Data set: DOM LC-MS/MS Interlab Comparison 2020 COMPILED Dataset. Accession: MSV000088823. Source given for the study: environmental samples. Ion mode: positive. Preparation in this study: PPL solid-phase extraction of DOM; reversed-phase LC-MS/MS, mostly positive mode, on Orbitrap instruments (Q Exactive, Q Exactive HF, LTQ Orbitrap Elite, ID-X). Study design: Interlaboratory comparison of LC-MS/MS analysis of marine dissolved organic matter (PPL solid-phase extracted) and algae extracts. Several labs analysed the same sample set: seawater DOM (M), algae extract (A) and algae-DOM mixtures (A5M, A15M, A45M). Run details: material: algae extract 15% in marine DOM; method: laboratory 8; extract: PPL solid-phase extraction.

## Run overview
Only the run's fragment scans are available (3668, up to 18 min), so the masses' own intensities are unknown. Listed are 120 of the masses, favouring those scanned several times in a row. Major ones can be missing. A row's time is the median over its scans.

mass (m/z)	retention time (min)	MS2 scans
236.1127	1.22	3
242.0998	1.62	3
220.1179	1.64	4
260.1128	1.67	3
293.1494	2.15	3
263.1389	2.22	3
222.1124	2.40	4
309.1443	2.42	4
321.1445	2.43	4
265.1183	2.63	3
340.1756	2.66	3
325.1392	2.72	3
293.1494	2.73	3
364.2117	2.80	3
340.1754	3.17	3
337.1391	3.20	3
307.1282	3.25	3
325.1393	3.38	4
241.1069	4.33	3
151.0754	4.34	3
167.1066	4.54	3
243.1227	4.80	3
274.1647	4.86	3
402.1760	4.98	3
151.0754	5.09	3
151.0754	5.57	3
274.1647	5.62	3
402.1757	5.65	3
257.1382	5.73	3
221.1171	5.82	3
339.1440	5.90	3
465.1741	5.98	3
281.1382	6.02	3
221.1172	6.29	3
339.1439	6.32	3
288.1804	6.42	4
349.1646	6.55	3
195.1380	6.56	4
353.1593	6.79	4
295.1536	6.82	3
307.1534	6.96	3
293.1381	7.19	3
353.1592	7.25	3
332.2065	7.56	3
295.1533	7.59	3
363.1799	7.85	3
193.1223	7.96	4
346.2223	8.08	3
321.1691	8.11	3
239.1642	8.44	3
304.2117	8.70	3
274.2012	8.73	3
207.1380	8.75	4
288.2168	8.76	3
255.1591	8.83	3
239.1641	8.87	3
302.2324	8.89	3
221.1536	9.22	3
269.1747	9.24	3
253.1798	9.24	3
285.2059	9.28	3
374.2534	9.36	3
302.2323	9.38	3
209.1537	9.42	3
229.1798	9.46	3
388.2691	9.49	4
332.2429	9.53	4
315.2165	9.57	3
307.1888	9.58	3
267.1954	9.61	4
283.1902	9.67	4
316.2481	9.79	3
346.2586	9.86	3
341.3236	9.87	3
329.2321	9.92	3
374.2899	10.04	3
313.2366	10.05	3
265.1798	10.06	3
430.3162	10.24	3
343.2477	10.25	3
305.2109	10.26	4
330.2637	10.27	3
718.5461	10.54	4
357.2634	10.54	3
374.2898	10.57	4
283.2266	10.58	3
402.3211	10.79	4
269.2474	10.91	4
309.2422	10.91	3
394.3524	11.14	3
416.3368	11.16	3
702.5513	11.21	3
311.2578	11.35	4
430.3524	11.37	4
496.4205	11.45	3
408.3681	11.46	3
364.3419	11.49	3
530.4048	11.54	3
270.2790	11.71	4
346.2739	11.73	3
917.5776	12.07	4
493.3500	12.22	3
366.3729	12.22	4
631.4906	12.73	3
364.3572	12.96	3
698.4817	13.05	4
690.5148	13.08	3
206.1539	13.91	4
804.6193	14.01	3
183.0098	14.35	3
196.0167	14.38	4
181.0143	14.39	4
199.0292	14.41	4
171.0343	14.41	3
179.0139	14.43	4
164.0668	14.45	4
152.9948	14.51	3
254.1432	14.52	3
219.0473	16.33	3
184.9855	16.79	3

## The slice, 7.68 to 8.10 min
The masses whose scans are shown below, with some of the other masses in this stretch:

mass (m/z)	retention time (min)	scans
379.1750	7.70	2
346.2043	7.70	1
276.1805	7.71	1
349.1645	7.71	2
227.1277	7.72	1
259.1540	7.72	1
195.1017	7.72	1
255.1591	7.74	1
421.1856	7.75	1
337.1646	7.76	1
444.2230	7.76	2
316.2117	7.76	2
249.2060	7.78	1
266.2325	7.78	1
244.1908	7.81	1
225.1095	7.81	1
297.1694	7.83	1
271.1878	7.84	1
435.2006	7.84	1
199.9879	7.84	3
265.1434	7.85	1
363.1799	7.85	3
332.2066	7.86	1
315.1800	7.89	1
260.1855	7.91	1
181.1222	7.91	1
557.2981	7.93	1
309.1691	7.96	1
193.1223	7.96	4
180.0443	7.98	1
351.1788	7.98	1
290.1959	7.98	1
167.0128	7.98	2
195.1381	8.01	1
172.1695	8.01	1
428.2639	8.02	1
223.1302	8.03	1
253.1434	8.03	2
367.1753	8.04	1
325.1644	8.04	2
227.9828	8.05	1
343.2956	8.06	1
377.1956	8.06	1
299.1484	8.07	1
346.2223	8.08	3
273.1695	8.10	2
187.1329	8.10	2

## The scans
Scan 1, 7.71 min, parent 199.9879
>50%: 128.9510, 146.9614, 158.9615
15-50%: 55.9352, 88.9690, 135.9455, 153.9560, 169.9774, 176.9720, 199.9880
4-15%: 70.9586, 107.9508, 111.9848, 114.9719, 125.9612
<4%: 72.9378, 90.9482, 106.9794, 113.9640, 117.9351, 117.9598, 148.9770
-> Reads as inorganic or metal-containing ion. (p = 0.80)

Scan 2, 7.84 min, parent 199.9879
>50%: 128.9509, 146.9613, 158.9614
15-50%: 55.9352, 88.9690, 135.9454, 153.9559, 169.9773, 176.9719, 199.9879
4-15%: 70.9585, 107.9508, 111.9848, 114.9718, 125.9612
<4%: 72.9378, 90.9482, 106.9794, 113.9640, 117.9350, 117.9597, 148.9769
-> Reads as inorganic or metal-containing ion. (p = 0.80)

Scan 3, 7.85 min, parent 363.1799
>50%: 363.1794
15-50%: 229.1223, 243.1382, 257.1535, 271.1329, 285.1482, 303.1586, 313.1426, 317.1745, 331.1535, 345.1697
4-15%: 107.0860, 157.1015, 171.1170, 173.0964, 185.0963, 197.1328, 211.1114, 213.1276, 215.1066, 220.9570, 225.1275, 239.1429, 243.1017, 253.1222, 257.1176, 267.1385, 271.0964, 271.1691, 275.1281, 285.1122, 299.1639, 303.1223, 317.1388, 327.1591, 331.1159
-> Likely formula C20H26O6 ([M+H]+, ion C20H27O6+). (p = 0.88).
Peak formulas, by exact mass: m/z 363.1794 C20H27O6+ (precursor); m/z 345.1697 C20H25O5+; m/z 327.1591 C20H23O4+; m/z 317.1745 C19H25O4+; m/z 317.1388 C18H21O5+; m/z 299.1639 C19H23O3+; m/z 285.1482 C18H21O3+; m/z 285.1122 C17H17O4+; m/z 275.1281 C16H19O4+; m/z 271.1691 C18H23O2+; m/z 271.1329 C17H19O3+; m/z 267.1385 C18H19O2+; m/z 257.1535 C17H21O2+; m/z 257.1176 C16H17O3+; m/z 253.1222 C17H17O2+; m/z 243.1382 C16H19O2+; m/z 243.1017 C15H15O3+; m/z 239.1429 C17H19O+; m/z 229.1223 C15H17O2+; m/z 225.1275 C16H17O+; m/z 215.1066 C14H15O2+; m/z 213.1276 C15H17O+; m/z 211.1114 C15H15O+; m/z 197.1328 C15H17+; m/z 185.0963 C13H13O+; m/z 173.0964 C12H13O+; m/z 171.1170 C13H15+; m/z 157.1015 C12H13+; m/z 107.0860 C8H11+

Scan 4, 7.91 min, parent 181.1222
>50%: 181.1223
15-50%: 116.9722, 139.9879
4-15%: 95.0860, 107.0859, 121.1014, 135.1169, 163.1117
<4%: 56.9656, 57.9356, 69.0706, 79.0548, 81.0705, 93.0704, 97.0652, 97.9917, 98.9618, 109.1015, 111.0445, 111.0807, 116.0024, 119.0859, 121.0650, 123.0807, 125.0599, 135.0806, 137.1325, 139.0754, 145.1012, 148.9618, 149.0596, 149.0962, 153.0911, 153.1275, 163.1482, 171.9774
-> [M+H]+ of C11H16O2; best candidate, uncertain: Dihydroactinidiolide, CC1(C)CCCC2(C)OC(=O)C=C12. (p = 0.66).
Peak formulas, by exact mass: m/z 181.1223 C11H17O2+ (precursor); m/z 163.1117 C11H15O+; m/z 153.1275 C10H17O+; m/z 153.0911 C9H13O2+; m/z 149.0962 C10H13O+; m/z 145.1012 C11H13+; m/z 139.0754 C8H11O2+; m/z 137.1325 C10H17+; m/z 135.1169 C10H15+; m/z 135.0806 C9H11O+; m/z 125.0599 C7H9O2+; m/z 123.0807 C8H11O+; m/z 121.1014 C9H13+; m/z 121.0650 C8H9O+; m/z 119.0859 C9H11+; m/z 111.0807 C7H11O+; m/z 111.0445 C6H7O2+; m/z 109.1015 C8H13+; m/z 107.0859 C8H11+; m/z 97.0652 C6H9O+; m/z 95.0860 C7H11+; m/z 93.0704 C7H9+; m/z 81.0705 C6H9+; m/z 79.0548 C6H7+; m/z 69.0706 C5H9+
Chance of each structure for C11H16O2 [M+H]+: 0.66 Dihydroactinidiolide, CC1(C)CCCC2(C)OC(=O)C=C12; 0.34 other

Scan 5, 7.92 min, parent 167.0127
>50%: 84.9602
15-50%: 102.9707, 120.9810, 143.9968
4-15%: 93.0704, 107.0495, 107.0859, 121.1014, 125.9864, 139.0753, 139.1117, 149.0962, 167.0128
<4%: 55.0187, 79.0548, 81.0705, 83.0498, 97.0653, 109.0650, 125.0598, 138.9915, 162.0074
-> Reads as inorganic or metal-containing ion. (p = 0.80)

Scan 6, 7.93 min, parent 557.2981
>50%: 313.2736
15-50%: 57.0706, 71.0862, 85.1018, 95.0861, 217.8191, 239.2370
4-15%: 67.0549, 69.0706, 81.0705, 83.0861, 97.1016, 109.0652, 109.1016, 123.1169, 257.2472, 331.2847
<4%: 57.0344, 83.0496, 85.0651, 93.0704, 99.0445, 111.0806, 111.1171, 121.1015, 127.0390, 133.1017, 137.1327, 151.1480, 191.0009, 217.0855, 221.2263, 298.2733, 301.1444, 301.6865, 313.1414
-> Likely the lipid SQMG 16:0 (C25H48O11S, [M+H]+). (p = 0.72).
Peak formulas, by exact mass: m/z 331.2847 C19H39O4+; m/z 313.2736 C19H37O3+; m/z 257.2472 C16H33O2+; m/z 239.2370 C16H31O+; m/z 123.1169 C9H15+; m/z 109.1016 C8H13+; m/z 109.0652 C7H9O+; m/z 97.1016 C7H13+; m/z 95.0861 C7H11+; m/z 85.1018 C6H13+; m/z 83.0861 C6H11+; m/z 81.0705 C6H9+; m/z 71.0862 C5H11+; m/z 69.0706 C5H9+; m/z 67.0549 C5H7+; m/z 57.0706 C4H9+

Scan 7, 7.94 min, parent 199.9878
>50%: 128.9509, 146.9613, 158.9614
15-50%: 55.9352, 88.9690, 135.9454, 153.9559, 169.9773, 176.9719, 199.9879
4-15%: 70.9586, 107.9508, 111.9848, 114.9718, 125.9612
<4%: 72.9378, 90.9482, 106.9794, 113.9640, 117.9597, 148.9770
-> Reads as inorganic or metal-containing ion. (p = 0.80)

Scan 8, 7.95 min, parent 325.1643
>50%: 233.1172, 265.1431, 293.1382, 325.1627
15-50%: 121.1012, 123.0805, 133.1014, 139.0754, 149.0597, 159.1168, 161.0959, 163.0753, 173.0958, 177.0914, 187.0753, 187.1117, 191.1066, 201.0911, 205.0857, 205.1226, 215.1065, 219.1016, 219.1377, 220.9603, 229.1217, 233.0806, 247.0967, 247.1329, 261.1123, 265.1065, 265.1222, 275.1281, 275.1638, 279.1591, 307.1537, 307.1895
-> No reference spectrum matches. Formula: undetermined. Losses from the precursor: H2O to 307.1537, CH4O to 293.1382, CH2O2 to 279.1591, C2H4O2 to 265.1431. By mass alone: 161.0959 C11H13O+, 159.1168 C12H15+, 133.1014 C10H13+, 123.0805 C8H11O+, 121.1012 C9H13+.

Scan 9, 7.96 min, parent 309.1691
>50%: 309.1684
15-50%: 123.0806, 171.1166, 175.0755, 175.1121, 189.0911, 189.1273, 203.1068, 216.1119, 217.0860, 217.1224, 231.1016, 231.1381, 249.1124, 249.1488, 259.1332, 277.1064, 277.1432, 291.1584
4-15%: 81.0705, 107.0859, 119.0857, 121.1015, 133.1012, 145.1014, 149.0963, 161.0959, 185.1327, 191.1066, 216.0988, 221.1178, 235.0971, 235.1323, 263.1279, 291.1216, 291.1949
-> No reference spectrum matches. Formula: undetermined. Losses from the precursor: H2O to 291.1584, CH4O to 277.1432, C2H6O to 263.1279, C2H4O2 to 249.1488. By mass alone: 149.0963 C10H13O+, 145.1014 C11H13+, 133.1012 C10H13+, 123.0806 C8H11O+, 121.1015 C9H13+, 119.0857 C9H11+, 107.0859 C8H11+, 81.0705 C6H9+.

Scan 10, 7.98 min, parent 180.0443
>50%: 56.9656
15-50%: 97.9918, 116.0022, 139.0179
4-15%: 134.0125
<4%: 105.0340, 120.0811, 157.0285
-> Probably not a sample metabolite as such: calcium adduct ion, CaC6H10N3O+. (p = 0.90)

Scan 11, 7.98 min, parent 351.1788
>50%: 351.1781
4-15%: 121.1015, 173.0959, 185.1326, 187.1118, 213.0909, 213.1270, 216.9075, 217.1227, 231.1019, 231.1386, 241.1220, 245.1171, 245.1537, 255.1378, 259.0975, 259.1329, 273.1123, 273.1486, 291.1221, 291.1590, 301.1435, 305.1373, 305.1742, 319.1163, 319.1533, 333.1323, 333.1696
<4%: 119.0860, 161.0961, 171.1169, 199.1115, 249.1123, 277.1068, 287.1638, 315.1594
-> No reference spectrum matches. Formula: undetermined. Losses from the precursor: H2O to 333.1696, CH4O to 319.1533, CH2O2 to 305.1742, C2H4O2 to 291.1590. By mass alone: 171.1169 C13H15+, 161.0961 C11H13O+, 121.1015 C9H13+, 119.0860 C9H11+.

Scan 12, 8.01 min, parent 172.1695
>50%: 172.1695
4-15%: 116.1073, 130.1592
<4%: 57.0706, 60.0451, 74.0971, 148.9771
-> [M+H]+ of C10H21NO, probably N,N-Dibutylacetamide, CCCCN(CCCC)C(C)=O. (p = 0.71).
Peak formulas, by exact mass: m/z 172.1695 C10H22NO+ (precursor); m/z 130.1592 C8H20N+; m/z 116.1073 C6H14NO+ (*N(CCCC)C(C)=O); m/z 74.0971 C4H12N+; m/z 60.0451 C2H6NO+; m/z 57.0706 C4H9+ (*CCCC)
Chance of each structure for C10H21NO [M+H]+: 0.71 N,N-Dibutylacetamide, CCCCN(CCCC)C(C)=O; 0.29 other

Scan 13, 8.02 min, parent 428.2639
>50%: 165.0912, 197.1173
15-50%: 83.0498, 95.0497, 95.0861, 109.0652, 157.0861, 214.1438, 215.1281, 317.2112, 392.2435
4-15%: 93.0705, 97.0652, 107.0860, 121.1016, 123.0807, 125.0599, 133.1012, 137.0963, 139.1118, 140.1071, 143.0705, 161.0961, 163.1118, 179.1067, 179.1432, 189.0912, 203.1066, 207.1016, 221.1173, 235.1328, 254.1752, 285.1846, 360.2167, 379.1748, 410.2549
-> Likely formula C22H37NO7 ([M+H]+, ion C22H38NO7+). (p = 0.89).
Peak formulas, by exact mass: m/z 410.2549 C22H36NO6+; m/z 392.2435 C22H34NO5+; m/z 360.2167 C21H30NO4+; m/z 317.2112 C20H29O3+; m/z 285.1846 C19H25O2+; m/z 254.1752 C14H24NO3+; m/z 235.1328 C14H19O3+; m/z 221.1173 C13H17O3+; m/z 215.1281 C11H19O4+; m/z 214.1438 C11H20NO3+; m/z 207.1016 C12H15O3+; m/z 203.1066 C13H15O2+; m/z 197.1173 C11H17O3+; m/z 189.0912 C12H13O2+; m/z 179.1432 C12H19O+; m/z 179.1067 C11H15O2+; m/z 165.0912 C10H13O2+; m/z 163.1118 C11H15O+; m/z 161.0961 C11H13O+; m/z 157.0861 C8H13O3+; m/z 143.0705 C7H11O3+; m/z 140.1071 C8H14NO+; m/z 139.1118 C9H15O+; m/z 137.0963 C9H13O+; m/z 133.1012 C10H13+; m/z 125.0599 C7H9O2+; m/z 123.0807 C8H11O+; m/z 121.1016 C9H13+; m/z 109.0652 C7H9O+; m/z 107.0860 C8H11+; m/z 97.0652 C6H9O+; m/z 95.0861 C7H11+; m/z 95.0497 C6H7O+; m/z 93.0705 C7H9+; m/z 83.0498 C5H7O+

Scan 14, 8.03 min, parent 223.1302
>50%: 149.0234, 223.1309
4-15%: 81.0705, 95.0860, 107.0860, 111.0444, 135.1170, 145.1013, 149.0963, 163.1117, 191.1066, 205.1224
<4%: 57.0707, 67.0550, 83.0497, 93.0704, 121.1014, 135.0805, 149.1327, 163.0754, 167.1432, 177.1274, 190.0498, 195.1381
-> Ion formula probably C11H20NaO3+. A better scan would help confirm this. Much of the strong signal is not assigned to this ion.

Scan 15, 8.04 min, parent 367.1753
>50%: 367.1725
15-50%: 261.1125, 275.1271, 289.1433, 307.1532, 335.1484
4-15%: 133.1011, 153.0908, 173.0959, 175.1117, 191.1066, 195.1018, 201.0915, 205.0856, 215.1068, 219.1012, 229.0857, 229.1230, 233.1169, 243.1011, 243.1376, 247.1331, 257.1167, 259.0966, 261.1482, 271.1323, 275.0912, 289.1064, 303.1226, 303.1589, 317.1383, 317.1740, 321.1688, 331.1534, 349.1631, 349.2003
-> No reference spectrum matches. Formula: undetermined. By mass alone: 133.1011 C10H13+.

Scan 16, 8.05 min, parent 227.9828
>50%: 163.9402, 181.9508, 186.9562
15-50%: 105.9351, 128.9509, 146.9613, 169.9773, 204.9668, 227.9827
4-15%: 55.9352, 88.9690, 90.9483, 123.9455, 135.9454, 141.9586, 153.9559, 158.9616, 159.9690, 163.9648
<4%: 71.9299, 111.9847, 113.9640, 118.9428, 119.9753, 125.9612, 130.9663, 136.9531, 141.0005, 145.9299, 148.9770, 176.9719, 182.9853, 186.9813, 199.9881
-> Reads as inorganic or metal-containing ion. (p = 0.80)

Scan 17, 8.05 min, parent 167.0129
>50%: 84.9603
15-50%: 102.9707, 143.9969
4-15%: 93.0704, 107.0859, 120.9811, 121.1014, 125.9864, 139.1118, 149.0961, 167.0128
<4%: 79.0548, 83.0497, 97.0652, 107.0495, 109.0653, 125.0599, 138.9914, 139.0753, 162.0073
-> Reads as inorganic or metal-containing ion. (p = 0.80)

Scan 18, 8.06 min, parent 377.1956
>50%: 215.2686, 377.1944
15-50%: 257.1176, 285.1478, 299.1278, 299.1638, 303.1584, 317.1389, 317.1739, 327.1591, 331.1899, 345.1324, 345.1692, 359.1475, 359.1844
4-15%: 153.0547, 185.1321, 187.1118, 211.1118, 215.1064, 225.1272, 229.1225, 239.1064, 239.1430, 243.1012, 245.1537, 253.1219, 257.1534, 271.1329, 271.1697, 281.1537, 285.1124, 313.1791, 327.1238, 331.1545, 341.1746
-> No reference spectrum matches. Formula: undetermined. Losses from the precursor: 2 H2O to 341.1746, CH2O2 to 331.1899, C2H6O to 331.1545, C5H8O4 to 245.1537. By mass alone: 153.0547 C8H9O3+.

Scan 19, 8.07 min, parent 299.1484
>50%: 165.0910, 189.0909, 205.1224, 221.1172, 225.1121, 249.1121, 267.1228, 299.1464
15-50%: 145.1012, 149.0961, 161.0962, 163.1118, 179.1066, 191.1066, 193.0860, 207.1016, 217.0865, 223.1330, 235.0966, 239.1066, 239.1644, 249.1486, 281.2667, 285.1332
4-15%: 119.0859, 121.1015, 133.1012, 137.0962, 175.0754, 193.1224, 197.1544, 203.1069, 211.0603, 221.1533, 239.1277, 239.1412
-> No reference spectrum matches. Tentative formulas, best first: C15H23O6+, score 0.84. The first would be C15H22O6 as [M+H]+. If C15H23O6+: peaks explained: 285.1332 C14H21O6+, 267.1228 C14H19O5+, 249.1121 C14H17O4+, 239.1277 C13H19O4+, 235.0966 C13H15O4+, 225.1121 C12H17O4+, 223.1330 C13H19O3+, 221.1533 C14H21O2+, 221.1172 C13H17O3+, 217.0865 C13H13O3+, 211.0603 C10H11O5+, 207.1016 C12H15O3+, 205.1224 C13H17O2+, 203.1069 C13H15O2+, 197.1544 C12H21O2+, 193.1224 C12H17O2+, 193.0860 C11H13O3+, 191.1066 C12H15O2+, 189.0909 C12H13O2+, 179.1066 C11H15O2+, 165.0910 C10H13O2+, 163.1118 C11H15O+, 161.0962 C11H13O+, 149.0961 C10H13O+, 145.1012 C11H13+, 137.0962 C9H13O+, 133.1012 C10H13+, 121.1015 C9H13+, 119.0859 C9H11+. Losses from the precursor: CH4O to 267.1228, C2H4O2 to 239.1277, C6H10O5 to 137.0962, C6H12O6 to 119.0859.

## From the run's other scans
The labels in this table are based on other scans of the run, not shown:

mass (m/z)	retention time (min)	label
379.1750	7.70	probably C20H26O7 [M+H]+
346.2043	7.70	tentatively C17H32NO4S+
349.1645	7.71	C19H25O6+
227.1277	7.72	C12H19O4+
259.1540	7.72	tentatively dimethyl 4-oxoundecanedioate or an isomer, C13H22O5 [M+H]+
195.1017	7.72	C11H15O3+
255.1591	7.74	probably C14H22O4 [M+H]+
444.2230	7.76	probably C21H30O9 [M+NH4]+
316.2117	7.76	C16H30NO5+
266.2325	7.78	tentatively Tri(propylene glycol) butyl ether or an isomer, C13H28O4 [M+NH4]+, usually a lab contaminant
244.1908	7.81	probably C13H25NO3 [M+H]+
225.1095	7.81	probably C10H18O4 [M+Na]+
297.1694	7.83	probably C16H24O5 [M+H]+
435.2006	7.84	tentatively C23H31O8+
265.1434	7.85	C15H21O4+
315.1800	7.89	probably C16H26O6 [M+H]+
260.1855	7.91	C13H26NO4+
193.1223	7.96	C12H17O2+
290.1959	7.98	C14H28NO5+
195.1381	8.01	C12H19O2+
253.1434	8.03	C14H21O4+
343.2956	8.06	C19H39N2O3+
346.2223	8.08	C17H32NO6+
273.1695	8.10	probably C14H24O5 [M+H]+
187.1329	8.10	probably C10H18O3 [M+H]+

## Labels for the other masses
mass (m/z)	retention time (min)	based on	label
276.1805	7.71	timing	probably [M+NH4]+ of the molecule that gives 259.1540 (tentatively dimethyl 4-oxoundecanedioate or an isomer)
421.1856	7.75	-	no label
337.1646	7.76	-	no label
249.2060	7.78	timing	probably [M+H]+ of the molecule that gives 266.2325 (tentatively Tri(propylene glycol) butyl ether or an isomer), usually a lab contaminant
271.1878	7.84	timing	probably [M+Na]+ of the molecule that gives 266.2325 (tentatively Tri(propylene glycol) butyl ether or an isomer), usually a lab contaminant
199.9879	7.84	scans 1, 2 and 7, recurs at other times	probably an inorganic or metal-containing ion (perhaps background, or a peak's tail)
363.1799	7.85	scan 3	probably C20H26O6 [M+H]+
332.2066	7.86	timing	probably [M+NH4]+ of the molecule that gives 315.1800 (C16H26O6)
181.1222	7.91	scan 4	tentatively Dihydroactinidiolide, C11H16O2 [M+H]+
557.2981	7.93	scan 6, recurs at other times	likely SQMG 16:0, C25H48O11S [M+H]+ (perhaps background, or a peak's tail)
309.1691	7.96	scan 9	no label
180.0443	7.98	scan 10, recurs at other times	probably a calcium adduct ion (perhaps background, or a peak's tail)
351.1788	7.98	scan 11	no label
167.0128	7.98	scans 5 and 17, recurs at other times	probably an inorganic or metal-containing ion (perhaps background, or a peak's tail)
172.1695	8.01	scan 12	likely N,N-Dibutylacetamide, C10H21NO [M+H]+, usually a lab contaminant
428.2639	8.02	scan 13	probably C22H37NO7 [M+H]+
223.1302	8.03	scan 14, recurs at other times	tentatively C11H20NaO3+ (the spectrum may be mixed) (perhaps background, or a peak's tail)
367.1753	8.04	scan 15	no label
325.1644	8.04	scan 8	no label
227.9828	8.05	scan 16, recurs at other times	probably an inorganic or metal-containing ion (perhaps background, or a peak's tail)
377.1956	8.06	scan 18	no label
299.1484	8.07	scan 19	no label

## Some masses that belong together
- At 7.72 min, 2 masses probably come from one molecule, tentatively dimethyl 4-oxoundecanedioate or an isomer (C13H22O5): 259.1540 [M+H]+ and 276.1805 [M+NH4]+.
- At 7.78 min, 3 masses probably come from one molecule, tentatively Tri(propylene glycol) butyl ether or an isomer (C13H28O4), usually a lab contaminant: 266.2325 [M+NH4]+, 249.2060 [M+H]+ and 271.1878 [M+Na]+.
- At 7.89 min, 2 masses probably come from one molecule, C16H26O6: 315.1800 [M+H]+ and 332.2066 [M+NH4]+.